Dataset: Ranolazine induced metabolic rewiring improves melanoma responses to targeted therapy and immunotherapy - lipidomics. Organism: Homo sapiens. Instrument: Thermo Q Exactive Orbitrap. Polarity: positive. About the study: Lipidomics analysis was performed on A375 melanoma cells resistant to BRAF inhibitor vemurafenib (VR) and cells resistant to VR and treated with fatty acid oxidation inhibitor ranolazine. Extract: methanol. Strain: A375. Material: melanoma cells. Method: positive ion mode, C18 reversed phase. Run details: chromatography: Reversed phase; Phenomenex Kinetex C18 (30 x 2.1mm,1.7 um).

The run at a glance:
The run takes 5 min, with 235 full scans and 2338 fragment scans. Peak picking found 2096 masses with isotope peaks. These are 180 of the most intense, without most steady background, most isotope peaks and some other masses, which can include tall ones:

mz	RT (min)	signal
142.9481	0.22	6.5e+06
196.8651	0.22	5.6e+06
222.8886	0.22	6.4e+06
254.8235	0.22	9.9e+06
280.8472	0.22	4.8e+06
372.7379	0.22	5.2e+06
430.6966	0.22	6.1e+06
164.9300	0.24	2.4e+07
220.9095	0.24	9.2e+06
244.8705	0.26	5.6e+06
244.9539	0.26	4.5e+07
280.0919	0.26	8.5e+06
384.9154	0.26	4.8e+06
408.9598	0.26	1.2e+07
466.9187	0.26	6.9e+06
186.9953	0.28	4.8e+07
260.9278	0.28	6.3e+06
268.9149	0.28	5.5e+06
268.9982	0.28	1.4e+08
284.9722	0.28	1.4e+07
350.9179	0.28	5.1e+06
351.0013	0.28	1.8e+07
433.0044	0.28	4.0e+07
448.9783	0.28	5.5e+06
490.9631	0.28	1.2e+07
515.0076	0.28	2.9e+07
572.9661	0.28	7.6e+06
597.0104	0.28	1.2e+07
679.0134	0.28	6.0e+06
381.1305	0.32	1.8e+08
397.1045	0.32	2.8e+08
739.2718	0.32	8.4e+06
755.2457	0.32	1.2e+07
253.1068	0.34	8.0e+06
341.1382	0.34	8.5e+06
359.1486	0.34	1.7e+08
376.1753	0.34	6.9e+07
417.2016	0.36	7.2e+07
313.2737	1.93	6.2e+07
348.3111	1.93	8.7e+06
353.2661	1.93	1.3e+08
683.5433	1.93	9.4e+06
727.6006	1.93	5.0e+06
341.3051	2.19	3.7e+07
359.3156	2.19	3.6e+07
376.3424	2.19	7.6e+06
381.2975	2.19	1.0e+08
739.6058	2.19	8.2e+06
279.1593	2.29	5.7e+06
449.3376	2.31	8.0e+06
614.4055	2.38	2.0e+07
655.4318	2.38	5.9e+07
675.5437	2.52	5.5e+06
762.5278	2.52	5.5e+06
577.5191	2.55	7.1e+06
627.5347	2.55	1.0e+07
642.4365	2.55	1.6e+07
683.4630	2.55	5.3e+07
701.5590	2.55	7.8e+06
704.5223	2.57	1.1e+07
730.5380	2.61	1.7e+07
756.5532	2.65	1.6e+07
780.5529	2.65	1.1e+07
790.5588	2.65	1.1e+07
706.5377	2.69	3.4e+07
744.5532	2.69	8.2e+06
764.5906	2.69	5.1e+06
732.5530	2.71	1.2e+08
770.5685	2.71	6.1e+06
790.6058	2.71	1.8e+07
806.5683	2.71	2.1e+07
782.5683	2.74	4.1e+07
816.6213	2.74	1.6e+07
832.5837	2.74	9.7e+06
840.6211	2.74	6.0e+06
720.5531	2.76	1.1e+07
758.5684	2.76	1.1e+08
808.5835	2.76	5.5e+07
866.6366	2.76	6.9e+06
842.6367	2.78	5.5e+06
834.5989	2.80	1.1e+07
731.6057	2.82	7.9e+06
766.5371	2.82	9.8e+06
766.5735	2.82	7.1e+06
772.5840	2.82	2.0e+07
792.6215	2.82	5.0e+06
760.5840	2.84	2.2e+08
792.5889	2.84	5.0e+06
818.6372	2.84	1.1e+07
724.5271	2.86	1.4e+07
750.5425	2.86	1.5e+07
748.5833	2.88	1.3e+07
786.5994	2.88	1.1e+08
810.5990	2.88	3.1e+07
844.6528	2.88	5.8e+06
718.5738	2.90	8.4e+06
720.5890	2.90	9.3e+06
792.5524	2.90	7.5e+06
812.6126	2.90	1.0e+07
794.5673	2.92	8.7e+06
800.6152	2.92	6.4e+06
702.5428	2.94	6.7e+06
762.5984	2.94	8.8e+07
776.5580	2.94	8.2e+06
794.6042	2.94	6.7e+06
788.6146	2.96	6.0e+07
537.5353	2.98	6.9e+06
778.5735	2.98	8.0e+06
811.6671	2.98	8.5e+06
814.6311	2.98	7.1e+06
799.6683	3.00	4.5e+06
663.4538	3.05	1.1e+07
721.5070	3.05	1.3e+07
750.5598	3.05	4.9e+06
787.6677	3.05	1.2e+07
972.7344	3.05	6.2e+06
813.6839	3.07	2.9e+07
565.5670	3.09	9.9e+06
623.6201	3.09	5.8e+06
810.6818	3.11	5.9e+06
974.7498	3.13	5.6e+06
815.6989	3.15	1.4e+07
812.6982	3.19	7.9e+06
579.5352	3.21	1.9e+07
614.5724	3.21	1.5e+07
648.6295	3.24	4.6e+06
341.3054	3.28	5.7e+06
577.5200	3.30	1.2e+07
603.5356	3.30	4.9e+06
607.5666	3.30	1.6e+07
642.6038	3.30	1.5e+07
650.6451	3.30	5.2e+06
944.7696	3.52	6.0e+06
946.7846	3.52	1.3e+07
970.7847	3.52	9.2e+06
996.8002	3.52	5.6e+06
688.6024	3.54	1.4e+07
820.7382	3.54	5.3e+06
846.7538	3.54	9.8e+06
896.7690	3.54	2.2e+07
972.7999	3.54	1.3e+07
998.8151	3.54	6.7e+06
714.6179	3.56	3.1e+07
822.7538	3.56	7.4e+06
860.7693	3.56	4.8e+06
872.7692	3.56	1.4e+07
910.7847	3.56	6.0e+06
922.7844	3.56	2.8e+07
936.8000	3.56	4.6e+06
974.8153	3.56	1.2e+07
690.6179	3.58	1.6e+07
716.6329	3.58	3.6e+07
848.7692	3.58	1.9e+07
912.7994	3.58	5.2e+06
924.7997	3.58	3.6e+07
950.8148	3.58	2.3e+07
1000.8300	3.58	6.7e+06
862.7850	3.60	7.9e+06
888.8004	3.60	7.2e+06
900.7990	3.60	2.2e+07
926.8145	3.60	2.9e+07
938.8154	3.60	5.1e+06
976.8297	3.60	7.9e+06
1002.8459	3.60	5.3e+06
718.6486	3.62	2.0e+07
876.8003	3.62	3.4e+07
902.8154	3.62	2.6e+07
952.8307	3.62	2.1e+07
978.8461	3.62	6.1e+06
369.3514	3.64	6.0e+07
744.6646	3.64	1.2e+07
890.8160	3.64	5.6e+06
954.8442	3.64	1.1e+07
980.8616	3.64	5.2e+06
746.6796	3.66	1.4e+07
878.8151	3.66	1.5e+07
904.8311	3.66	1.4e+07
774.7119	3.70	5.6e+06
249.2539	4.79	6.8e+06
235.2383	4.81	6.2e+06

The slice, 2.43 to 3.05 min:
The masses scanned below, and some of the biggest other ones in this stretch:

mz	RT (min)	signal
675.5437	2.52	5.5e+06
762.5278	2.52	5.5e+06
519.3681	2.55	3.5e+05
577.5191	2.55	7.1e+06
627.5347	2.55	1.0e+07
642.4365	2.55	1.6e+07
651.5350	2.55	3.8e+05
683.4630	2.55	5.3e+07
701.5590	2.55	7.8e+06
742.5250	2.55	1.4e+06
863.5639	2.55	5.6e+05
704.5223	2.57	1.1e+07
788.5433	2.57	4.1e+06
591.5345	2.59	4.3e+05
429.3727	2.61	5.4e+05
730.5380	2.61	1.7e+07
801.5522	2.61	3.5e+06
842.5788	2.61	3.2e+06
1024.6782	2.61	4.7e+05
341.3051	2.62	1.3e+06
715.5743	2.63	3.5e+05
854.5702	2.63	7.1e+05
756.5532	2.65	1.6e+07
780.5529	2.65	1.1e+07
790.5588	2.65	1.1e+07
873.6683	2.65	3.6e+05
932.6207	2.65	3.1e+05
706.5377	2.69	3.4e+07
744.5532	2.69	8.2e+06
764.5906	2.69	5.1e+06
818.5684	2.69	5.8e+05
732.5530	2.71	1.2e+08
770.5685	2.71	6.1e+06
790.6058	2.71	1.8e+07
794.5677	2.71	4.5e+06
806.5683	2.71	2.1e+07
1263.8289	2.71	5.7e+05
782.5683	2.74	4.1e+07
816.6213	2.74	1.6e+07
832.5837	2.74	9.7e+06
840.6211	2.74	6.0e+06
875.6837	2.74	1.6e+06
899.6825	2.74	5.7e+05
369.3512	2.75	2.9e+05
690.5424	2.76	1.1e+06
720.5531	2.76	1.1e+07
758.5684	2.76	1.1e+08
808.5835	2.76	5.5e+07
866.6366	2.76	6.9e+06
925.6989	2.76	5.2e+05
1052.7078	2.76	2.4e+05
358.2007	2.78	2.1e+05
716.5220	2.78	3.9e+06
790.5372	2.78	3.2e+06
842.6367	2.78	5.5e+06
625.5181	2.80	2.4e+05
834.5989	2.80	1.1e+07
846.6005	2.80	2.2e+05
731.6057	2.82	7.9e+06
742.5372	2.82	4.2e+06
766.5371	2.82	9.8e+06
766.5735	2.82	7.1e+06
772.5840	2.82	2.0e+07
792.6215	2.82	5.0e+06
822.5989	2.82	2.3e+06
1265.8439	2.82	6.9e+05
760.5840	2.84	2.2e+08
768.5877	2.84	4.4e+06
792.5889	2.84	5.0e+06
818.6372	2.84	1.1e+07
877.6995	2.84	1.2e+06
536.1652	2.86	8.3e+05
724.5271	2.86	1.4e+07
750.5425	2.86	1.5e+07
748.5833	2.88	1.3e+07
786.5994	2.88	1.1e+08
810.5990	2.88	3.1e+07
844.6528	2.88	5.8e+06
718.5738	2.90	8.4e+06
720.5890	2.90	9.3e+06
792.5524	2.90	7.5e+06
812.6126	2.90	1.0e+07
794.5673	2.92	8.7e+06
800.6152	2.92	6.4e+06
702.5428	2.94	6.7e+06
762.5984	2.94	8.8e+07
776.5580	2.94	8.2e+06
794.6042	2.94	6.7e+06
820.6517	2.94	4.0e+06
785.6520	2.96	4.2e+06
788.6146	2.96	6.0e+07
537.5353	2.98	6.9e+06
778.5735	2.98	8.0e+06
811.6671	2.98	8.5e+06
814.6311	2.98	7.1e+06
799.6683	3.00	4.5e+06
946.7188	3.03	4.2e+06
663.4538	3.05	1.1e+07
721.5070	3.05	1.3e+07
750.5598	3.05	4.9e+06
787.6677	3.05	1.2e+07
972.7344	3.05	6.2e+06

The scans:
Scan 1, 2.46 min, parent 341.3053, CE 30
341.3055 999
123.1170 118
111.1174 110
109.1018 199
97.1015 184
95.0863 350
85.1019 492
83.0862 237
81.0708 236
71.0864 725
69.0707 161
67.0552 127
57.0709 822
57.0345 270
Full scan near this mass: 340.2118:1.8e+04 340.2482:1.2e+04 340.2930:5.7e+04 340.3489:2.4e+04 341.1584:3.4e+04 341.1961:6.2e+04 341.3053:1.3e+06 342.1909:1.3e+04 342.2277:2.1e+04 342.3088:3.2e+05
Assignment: The ion is C21H41O3+.
Peak assignments:
- 57.0345 = C3H5O+
- 57.0709 = C4H9+
- 67.0552 = C5H7+
- 69.0707 = C5H9+
- 71.0864 = C5H11+
- 81.0708 = C6H9+
- 83.0862 = C6H11+
- 85.1019 = C6H13+
- 95.0863 = C7H11+
- 97.1015 = C7H13+
- 109.1018 = C8H13+
- 111.1174 = C8H15+
- 123.1170 = C9H15+
- 341.3055 = precursor

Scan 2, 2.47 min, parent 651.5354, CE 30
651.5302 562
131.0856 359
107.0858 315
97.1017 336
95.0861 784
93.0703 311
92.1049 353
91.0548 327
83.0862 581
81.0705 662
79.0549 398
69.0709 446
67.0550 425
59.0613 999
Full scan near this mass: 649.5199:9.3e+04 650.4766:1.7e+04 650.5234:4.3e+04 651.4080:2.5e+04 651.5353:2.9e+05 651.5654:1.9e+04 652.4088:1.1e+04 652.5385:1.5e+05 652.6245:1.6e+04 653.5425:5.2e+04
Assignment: Small ions: 131.0856 C10H11+, 107.0858 C8H11+, 97.1017 C7H13+, 95.0861 C7H11+, 93.0703 C7H9+, 91.0548 C7H7+, 83.0862 C6H11+, 81.0705 C6H9+, 79.0549 C6H7+, 69.0709 C5H9+, 67.0550 C5H7+, 59.0613 C2H7N2+. Commonly read as 91.0548 (benzyl or tropylium), though other structures fit.

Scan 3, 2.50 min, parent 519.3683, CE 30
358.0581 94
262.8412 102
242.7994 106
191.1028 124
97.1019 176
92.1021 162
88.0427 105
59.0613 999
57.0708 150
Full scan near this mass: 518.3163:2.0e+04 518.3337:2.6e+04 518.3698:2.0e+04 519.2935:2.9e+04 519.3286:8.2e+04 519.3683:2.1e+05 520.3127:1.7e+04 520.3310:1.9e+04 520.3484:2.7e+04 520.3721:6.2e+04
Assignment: Small ions: 97.1019 C7H13+, 59.0613 C2H7N2+, 57.0708 C4H9+.

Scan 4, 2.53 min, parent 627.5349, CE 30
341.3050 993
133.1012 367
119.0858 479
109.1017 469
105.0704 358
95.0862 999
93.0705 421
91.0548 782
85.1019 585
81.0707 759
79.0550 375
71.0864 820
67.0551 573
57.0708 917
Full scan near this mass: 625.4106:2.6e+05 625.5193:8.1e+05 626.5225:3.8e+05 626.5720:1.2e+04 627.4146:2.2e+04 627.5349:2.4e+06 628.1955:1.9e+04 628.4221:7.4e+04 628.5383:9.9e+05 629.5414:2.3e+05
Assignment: Tentative composition C41H71O4+.
Peak assignments:
- 57.0708 = C4H9+
- 67.0551 = C5H7+
- 71.0864 = C5H11+
- 79.0550 = C6H7+
- 81.0707 = C6H9+
- 85.1019 = C6H13+
- 91.0548 = C7H7+
- 93.0705 = C7H9+
- 95.0862 = C7H11+
- 105.0704 = C8H9+
- 109.1017 = C8H13+
- 119.0858 = C9H11+
- 133.1012 = C10H13+

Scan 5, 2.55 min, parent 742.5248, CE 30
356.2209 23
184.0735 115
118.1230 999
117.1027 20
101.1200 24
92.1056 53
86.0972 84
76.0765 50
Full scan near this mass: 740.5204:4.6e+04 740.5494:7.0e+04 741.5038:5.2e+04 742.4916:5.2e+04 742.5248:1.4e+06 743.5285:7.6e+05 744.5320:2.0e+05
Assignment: Small ions: 118.1230 C6H16NO+, 86.0972 C5H12N+, 76.0765 C3H10NO+.

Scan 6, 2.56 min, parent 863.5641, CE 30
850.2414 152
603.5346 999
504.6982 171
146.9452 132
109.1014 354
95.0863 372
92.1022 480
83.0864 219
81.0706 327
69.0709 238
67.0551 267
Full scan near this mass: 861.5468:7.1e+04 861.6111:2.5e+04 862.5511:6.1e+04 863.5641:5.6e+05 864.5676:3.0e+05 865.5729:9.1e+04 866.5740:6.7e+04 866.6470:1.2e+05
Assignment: Tentative composition C45H84O13P+.

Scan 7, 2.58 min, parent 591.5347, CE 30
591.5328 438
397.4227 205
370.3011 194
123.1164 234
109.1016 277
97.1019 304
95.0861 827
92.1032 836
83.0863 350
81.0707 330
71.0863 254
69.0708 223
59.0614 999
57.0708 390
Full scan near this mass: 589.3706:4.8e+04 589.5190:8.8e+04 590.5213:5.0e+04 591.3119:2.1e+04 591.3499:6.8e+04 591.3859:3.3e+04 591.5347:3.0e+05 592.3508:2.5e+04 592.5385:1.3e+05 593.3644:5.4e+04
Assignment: Small ions: 109.1016 C8H13+, 97.1019 C7H13+, 95.0861 C7H11+, 83.0863 C6H11+, 81.0707 C6H9+, 71.0863 C5H11+, 69.0708 C5H9+, 59.0614 C2H7N2+, 57.0708 C4H9+.

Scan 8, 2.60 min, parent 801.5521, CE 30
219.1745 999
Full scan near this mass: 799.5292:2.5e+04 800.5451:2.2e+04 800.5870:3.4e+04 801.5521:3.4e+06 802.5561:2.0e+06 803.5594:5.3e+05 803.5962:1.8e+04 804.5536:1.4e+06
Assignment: Likely Irganox 3114, CC(C)(C)c1cc(Cn2c(=O)n(Cc3cc(C(C)(C)C)c(O)c(C(C)(C)C)c3)c(=O)n(Cc3cc(C(C)(C)C)c(O)c(C(C)(C)C)c3)c2=O)cc(C(C)(C)C)c1O (C48H69N3O6, [M+NH4]+).
Peak assignments:
- 219.1745 = C13H21N3+•
Structure candidates for C48H69N3O6 [M+NH4]+, most likely first:
- 0.81 Irganox 3114, CC(C)(C)c1cc(Cn2c(=O)n(Cc3cc(C(C)(C)C)c(O)c(C(C)(C)C)c3)c(=O)n(Cc3cc(C(C)(C)C)c(O)c(C(C)(C)C)c3)c2=O)cc(C(C)(C)C)c1O
- 0.19 not listed

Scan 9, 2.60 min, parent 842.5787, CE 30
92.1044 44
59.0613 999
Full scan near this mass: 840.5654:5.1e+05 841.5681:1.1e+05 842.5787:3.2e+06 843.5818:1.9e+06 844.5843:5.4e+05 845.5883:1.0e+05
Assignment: Tentative composition C50H76N5O6+. Another ion of the same compound would help confirm this.
Peak assignments:
- 59.0613 = C2H7N2+

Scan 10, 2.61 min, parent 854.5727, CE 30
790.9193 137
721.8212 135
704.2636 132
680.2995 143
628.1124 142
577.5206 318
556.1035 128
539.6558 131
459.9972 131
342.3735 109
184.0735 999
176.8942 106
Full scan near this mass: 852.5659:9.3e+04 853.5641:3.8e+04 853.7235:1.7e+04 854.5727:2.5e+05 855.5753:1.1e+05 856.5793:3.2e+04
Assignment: Tentatively the lipid PC 42:9;O (C50H82NO9P, [M+H-H2O]+). A better scan would help confirm this.
Peak assignments:
- 184.0735 = C5H15NO4P+
- 342.3735 = C22H48NO+
- 577.5206 = C37H69O4+

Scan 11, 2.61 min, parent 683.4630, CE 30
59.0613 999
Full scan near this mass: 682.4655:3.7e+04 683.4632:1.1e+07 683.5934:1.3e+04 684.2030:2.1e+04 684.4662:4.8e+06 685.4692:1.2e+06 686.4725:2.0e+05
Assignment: The ion is C36H69NaO8P+. Another ion of the same compound would help confirm this. Some main peaks are unassigned, so the spectrum may be mixed.

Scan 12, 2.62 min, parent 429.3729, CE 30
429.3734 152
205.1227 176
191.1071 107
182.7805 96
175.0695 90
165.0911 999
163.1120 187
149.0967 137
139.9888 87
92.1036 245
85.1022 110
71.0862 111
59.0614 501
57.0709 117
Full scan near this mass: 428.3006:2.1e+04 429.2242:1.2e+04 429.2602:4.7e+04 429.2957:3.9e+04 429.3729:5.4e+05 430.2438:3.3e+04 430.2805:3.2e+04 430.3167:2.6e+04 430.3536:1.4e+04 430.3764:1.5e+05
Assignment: Tentative composition C29H49O2+.
Peak assignments:
- 57.0709 = C4H9+
- 71.0862 = C5H11+
- 85.1022 = C6H13+
- 149.0967 = C10H13O+
- 163.1120 = C11H15O+
- 165.0911 = C10H13O2+
- 191.1071 = C12H15O2+
- 205.1227 = C13H17O2+
- 429.3734 = precursor

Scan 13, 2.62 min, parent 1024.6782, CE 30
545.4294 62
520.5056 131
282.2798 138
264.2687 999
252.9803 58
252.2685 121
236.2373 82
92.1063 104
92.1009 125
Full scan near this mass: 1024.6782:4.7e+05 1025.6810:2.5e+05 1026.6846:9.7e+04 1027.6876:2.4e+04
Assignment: The ion is C52H98NO18+. A better scan would help confirm this.

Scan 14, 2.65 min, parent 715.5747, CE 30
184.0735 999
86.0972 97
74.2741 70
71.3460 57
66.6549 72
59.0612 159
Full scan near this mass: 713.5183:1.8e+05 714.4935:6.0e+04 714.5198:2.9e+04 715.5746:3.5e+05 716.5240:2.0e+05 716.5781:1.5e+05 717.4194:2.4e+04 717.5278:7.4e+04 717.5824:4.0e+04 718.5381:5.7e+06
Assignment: The ion is C40H80N2O6P+.
Peak assignments:
- 59.0612 = C2H7N2+
- 86.0972 = C5H12N+
- 184.0735 = C5H15NO4P+

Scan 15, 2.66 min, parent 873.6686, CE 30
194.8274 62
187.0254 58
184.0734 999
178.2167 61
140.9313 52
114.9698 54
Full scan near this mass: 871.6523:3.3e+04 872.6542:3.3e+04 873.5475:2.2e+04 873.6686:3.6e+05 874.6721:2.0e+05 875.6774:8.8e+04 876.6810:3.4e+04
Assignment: C48H94N2O9P+; most likely C48H90NO9P as [M+NH4]+. No structure assigned.
Peak assignments:
- 187.0254 = C7H7O6+

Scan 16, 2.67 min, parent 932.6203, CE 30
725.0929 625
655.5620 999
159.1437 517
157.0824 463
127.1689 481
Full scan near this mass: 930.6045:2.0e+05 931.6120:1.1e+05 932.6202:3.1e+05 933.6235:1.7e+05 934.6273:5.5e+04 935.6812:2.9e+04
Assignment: Tentative composition C49H91NO13P+. A better scan would help confirm this. Some main peaks are unassigned, so the spectrum may be mixed.

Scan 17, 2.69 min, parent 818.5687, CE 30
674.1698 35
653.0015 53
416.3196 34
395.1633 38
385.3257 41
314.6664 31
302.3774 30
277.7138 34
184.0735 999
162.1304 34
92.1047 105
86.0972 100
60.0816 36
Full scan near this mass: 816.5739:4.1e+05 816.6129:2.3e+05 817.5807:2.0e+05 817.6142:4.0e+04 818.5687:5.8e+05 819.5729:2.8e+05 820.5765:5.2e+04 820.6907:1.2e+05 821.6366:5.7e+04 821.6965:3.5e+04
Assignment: Tentative composition C47H81NO8P+.
Peak assignments:
- 86.0972 = C5H12N+
- 184.0735 = C5H15NO4P+

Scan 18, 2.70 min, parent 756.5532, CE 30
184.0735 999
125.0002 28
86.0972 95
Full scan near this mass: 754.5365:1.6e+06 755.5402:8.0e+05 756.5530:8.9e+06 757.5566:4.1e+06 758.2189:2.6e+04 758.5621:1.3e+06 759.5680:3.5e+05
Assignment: C42H79NO8P+; most likely C42H78NO8P as [M+H]+. No structure assigned.
Peak assignments:
- 86.0972 = C5H12N+
- 184.0735 = C5H15NO4P+

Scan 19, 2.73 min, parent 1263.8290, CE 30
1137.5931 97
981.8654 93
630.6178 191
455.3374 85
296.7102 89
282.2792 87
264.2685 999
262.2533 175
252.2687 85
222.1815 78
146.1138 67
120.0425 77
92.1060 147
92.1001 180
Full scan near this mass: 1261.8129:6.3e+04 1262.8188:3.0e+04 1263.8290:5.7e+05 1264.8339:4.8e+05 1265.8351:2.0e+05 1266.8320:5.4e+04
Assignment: Tentative composition C65H119N2O21+. This spectrum alone may not be enough to confirm it.

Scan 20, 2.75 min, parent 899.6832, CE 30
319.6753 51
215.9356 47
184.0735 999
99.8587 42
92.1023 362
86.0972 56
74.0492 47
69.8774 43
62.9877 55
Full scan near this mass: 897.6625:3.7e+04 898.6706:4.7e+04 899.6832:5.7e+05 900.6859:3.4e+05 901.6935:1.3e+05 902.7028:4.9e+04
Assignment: Tentative composition C48H97N2NaO9P+. Another ion of the same compound would help confirm this.
Peak assignments:
- 86.0972 = C5H12N+

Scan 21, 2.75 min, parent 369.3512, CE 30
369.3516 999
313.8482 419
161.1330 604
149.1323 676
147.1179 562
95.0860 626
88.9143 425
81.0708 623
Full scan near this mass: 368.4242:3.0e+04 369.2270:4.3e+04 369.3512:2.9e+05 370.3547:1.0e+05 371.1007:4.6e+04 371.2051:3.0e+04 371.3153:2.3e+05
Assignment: The ion is C27H45+.
Peak assignments:
- 81.0708 = C6H9+
- 95.0860 = C7H11+
- 147.1179 = C11H15+
- 161.1330 = C12H17+
- 369.3516 = precursor

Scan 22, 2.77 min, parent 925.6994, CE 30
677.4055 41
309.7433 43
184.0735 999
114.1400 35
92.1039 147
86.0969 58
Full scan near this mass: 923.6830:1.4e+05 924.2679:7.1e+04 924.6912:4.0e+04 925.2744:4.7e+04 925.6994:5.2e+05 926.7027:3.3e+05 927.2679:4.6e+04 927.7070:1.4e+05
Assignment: C52H98N2O9P+; most likely C52H94NO9P as [M+NH4]+. No structure assigned.
Peak assignments:
- 86.0969 = C5H12N+
- 184.0735 = C5H15NO4P+

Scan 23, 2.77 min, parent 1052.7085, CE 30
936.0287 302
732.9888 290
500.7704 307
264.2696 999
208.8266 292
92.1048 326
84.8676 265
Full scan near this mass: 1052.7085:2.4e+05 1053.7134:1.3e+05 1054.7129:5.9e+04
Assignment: Tentative composition C54H102NO18+. Some main peaks are unassigned, so the spectrum may be mixed.

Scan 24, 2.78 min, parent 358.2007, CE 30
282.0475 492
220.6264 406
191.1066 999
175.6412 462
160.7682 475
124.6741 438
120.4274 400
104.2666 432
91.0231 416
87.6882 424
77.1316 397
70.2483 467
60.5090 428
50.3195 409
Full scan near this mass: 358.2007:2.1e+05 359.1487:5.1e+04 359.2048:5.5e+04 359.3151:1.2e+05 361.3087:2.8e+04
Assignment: Tentative composition C21H28NO4+. Some main peaks are unassigned, so the spectrum may be mixed.

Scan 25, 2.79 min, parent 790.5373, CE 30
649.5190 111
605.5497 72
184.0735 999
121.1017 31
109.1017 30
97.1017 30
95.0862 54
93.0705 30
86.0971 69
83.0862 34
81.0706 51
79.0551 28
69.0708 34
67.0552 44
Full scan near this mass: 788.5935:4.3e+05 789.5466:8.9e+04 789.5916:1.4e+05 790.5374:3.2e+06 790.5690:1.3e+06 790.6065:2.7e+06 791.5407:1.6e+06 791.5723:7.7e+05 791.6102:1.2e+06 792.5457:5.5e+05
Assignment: The ion is C45H77NO8P+. Likely class: Glycerophospholipids. A better scan would help confirm this. The spectrum may be mixed.
Peak assignments:
- 67.0552 = C5H7+
- 81.0706 = C6H9+
- 86.0971 = C5H12N+
- 95.0862 = C7H11+
- 184.0735 = C5H15NO4P+

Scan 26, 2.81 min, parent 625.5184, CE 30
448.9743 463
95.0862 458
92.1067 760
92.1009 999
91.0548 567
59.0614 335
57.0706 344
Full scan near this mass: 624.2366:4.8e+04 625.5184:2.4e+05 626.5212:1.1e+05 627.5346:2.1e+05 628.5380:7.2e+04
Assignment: Tentative composition C41H69O4+. This spectrum alone may not be enough to confirm it. Some main peaks are unassigned, so the spectrum may be mixed.

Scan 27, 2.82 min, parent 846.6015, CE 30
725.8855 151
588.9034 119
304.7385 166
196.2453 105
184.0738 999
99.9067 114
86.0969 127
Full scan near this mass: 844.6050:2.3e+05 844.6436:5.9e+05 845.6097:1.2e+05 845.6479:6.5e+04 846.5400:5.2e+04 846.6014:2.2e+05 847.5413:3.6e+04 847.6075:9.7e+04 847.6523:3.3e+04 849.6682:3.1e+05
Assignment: Tentative composition C49H85NO8P+.
Peak assignments:
- 86.0969 = C5H12N+
- 184.0738 = C5H15NO4P+

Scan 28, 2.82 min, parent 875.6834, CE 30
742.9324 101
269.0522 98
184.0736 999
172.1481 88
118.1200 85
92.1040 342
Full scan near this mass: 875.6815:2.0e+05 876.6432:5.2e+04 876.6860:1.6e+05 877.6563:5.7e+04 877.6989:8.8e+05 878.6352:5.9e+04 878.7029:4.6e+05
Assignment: Tentative composition C48H96N2O9P+.
Peak assignments:
- 184.0736 = C5H15NO4P+

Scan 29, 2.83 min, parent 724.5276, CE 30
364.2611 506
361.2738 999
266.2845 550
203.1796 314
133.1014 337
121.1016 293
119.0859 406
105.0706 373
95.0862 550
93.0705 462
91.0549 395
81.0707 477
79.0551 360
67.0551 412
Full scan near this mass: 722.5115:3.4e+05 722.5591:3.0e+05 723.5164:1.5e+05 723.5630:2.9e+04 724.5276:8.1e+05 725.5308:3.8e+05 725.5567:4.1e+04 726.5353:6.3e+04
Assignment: The ion is C41H75NO7P+.
Peak assignments:
- 67.0551 = C5H7+
- 79.0551 = C6H7+
- 81.0707 = C6H9+
- 91.0549 = C7H7+
- 93.0705 = C7H9+
- 95.0862 = C7H11+
- 105.0706 = C8H9+
- 119.0859 = C9H11+
- 121.1016 = C9H13+
- 133.1014 = C10H13+

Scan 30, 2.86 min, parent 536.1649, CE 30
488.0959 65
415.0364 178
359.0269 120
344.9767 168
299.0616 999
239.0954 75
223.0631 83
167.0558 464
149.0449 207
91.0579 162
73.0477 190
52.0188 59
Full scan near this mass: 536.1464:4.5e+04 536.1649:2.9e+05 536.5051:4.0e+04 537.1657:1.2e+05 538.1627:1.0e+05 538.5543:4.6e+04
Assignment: Likely siloxane background ion.

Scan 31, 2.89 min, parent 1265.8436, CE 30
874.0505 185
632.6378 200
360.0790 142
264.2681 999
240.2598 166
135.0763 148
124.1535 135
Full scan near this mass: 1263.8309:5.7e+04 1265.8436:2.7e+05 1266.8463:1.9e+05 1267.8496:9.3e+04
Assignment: C65H121N2O21+; most likely C65H120N2O21 as [M+H]+. No structure assigned.

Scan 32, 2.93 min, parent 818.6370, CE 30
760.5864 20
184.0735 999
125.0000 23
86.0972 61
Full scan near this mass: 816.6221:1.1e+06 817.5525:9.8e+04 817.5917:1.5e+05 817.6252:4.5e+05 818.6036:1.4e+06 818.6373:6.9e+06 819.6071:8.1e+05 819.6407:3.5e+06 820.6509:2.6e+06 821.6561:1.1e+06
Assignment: Tentative composition C47H90NNaO6P+. Another ion of the same compound would help confirm this.
Peak assignments:
- 86.0972 = C5H12N+

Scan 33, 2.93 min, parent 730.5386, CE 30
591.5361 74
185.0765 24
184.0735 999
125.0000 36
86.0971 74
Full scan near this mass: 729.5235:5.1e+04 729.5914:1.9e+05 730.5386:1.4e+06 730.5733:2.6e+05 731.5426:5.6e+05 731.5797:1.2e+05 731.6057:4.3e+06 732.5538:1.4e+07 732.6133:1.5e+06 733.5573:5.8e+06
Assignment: PC 32:2, C40H76NO8P, [M+H]+; phosphatidylcholine by its class-specific fragments.
Peak assignments:
- 86.0971 = C5H12N+
- 184.0735 = C5H15NO4P+
- 591.5361 = C38H71O4+ (loss of C2H6NO4P)

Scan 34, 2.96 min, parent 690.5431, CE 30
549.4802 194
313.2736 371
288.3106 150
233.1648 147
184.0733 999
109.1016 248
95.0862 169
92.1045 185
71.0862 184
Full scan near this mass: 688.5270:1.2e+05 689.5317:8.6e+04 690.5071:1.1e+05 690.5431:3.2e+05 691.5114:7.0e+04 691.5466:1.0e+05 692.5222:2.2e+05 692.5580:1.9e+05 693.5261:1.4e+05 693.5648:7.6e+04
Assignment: ether phosphatidylcholine; PC O-30:1; C38H76NO7P; [M+H]+.
Peak assignments:
- 71.0862 = C5H11+
- 95.0862 = C7H11+
- 109.1016 = C8H13+

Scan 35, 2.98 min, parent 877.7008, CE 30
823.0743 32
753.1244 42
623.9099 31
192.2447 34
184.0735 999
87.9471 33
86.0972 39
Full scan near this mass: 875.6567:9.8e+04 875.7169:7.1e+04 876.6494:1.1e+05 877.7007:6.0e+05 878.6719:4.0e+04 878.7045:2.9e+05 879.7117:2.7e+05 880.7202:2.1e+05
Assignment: C48H98N2O9P+; most likely C48H94NO9P as [M+NH4]+. No structure assigned.
Peak assignments:
- 184.0735 = C5H15NO4P+

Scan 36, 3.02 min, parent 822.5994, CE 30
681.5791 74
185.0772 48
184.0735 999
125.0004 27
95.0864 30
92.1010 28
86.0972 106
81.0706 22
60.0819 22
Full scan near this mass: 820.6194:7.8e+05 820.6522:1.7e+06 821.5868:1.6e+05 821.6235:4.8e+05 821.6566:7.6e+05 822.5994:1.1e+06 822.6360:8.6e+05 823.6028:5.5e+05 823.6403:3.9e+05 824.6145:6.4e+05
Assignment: The ion is C45H86NNaO8P+. Likely class: Glycerophospholipids. Another ion of the same compound would help confirm this.
Peak assignments:
- 86.0972 = C5H12N+

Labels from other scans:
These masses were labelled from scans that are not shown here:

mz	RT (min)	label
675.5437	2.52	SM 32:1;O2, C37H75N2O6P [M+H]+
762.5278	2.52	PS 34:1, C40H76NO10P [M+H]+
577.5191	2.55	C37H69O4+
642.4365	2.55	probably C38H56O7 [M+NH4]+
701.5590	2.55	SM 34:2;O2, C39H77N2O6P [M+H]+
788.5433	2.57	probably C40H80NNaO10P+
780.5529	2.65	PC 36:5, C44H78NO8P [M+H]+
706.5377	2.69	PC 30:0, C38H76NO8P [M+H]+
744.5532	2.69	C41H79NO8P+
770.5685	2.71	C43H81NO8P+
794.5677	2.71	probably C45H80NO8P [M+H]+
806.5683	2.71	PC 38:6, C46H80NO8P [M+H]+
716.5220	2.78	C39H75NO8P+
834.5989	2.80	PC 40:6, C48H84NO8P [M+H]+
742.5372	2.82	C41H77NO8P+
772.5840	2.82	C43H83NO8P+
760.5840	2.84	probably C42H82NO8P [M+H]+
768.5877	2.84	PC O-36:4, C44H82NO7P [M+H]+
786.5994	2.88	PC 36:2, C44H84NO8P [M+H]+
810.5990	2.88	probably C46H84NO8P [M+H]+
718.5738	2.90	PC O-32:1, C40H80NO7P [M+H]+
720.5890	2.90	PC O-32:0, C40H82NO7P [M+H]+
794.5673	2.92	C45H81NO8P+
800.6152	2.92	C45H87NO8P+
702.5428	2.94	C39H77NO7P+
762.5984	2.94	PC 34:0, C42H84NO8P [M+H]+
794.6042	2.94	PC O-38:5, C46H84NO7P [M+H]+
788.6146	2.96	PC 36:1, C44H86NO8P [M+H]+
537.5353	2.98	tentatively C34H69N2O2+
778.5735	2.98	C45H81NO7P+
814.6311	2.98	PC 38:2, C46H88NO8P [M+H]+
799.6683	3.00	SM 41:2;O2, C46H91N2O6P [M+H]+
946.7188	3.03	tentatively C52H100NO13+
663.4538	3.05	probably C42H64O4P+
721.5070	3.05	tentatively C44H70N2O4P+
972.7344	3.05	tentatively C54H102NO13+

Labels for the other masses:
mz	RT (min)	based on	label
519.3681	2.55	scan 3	unknown
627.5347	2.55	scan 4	tentatively C41H71O4+
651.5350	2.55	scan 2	unknown
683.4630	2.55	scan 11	probably C36H69NaO8P+ (the spectrum may be mixed)
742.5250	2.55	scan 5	unknown
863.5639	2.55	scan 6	tentatively C45H84O13P+
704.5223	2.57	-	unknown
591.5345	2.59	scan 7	unknown
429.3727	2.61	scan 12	tentatively C29H49O2+
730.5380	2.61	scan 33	PC 32:2, C40H76NO8P [M+H]+
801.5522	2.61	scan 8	likely Irganox 3114, C48H69N3O6 [M+NH4]+, usually a lab contaminant
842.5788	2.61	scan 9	tentatively C50H76N5O6+
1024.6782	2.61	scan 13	probably C52H98NO18+
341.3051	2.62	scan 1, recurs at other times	C21H41O3+ (perhaps background, or a peak's tail)
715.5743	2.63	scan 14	C40H80N2O6P+
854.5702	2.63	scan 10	tentatively PC 42:9;O, C50H82NO9P [M+H-H2O]+
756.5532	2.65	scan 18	probably C42H78NO8P [M+H]+
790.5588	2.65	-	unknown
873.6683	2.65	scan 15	probably C48H90NO9P [M+NH4]+
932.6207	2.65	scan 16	tentatively C49H91NO13P+ (the spectrum may be mixed)
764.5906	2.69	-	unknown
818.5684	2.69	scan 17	tentatively C47H81NO8P+
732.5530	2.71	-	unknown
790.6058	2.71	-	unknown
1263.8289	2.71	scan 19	tentatively C65H119N2O21+
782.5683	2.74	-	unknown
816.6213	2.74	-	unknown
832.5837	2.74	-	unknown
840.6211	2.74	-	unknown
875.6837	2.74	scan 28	tentatively C48H96N2O9P+
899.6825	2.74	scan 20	tentatively C48H97N2NaO9P+
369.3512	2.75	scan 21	C27H45+
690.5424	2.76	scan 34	PC O-30:1, C38H76NO7P [M+H]+
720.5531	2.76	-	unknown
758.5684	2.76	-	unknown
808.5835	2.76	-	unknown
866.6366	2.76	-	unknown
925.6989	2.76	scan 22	probably C52H94NO9P [M+NH4]+
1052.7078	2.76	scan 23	tentatively C54H102NO18+ (the spectrum may be mixed)
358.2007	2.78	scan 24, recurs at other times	tentatively C21H28NO4+ (the spectrum may be mixed) (perhaps background, or a peak's tail)
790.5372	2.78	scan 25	probably C45H77NO8P+ (the spectrum may be mixed)
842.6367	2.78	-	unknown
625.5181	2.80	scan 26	tentatively C41H69O4+ (the spectrum may be mixed)
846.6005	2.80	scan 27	tentatively C49H85NO8P+
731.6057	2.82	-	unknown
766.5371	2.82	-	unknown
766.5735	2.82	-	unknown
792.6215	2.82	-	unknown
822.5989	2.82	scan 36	probably C45H86NNaO8P+
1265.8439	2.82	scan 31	probably C65H120N2O21 [M+H]+
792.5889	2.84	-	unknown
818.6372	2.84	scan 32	tentatively C47H90NNaO6P+
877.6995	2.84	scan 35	probably C48H94NO9P [M+NH4]+
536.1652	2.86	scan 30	probably a siloxane background ion
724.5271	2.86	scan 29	C41H75NO7P+
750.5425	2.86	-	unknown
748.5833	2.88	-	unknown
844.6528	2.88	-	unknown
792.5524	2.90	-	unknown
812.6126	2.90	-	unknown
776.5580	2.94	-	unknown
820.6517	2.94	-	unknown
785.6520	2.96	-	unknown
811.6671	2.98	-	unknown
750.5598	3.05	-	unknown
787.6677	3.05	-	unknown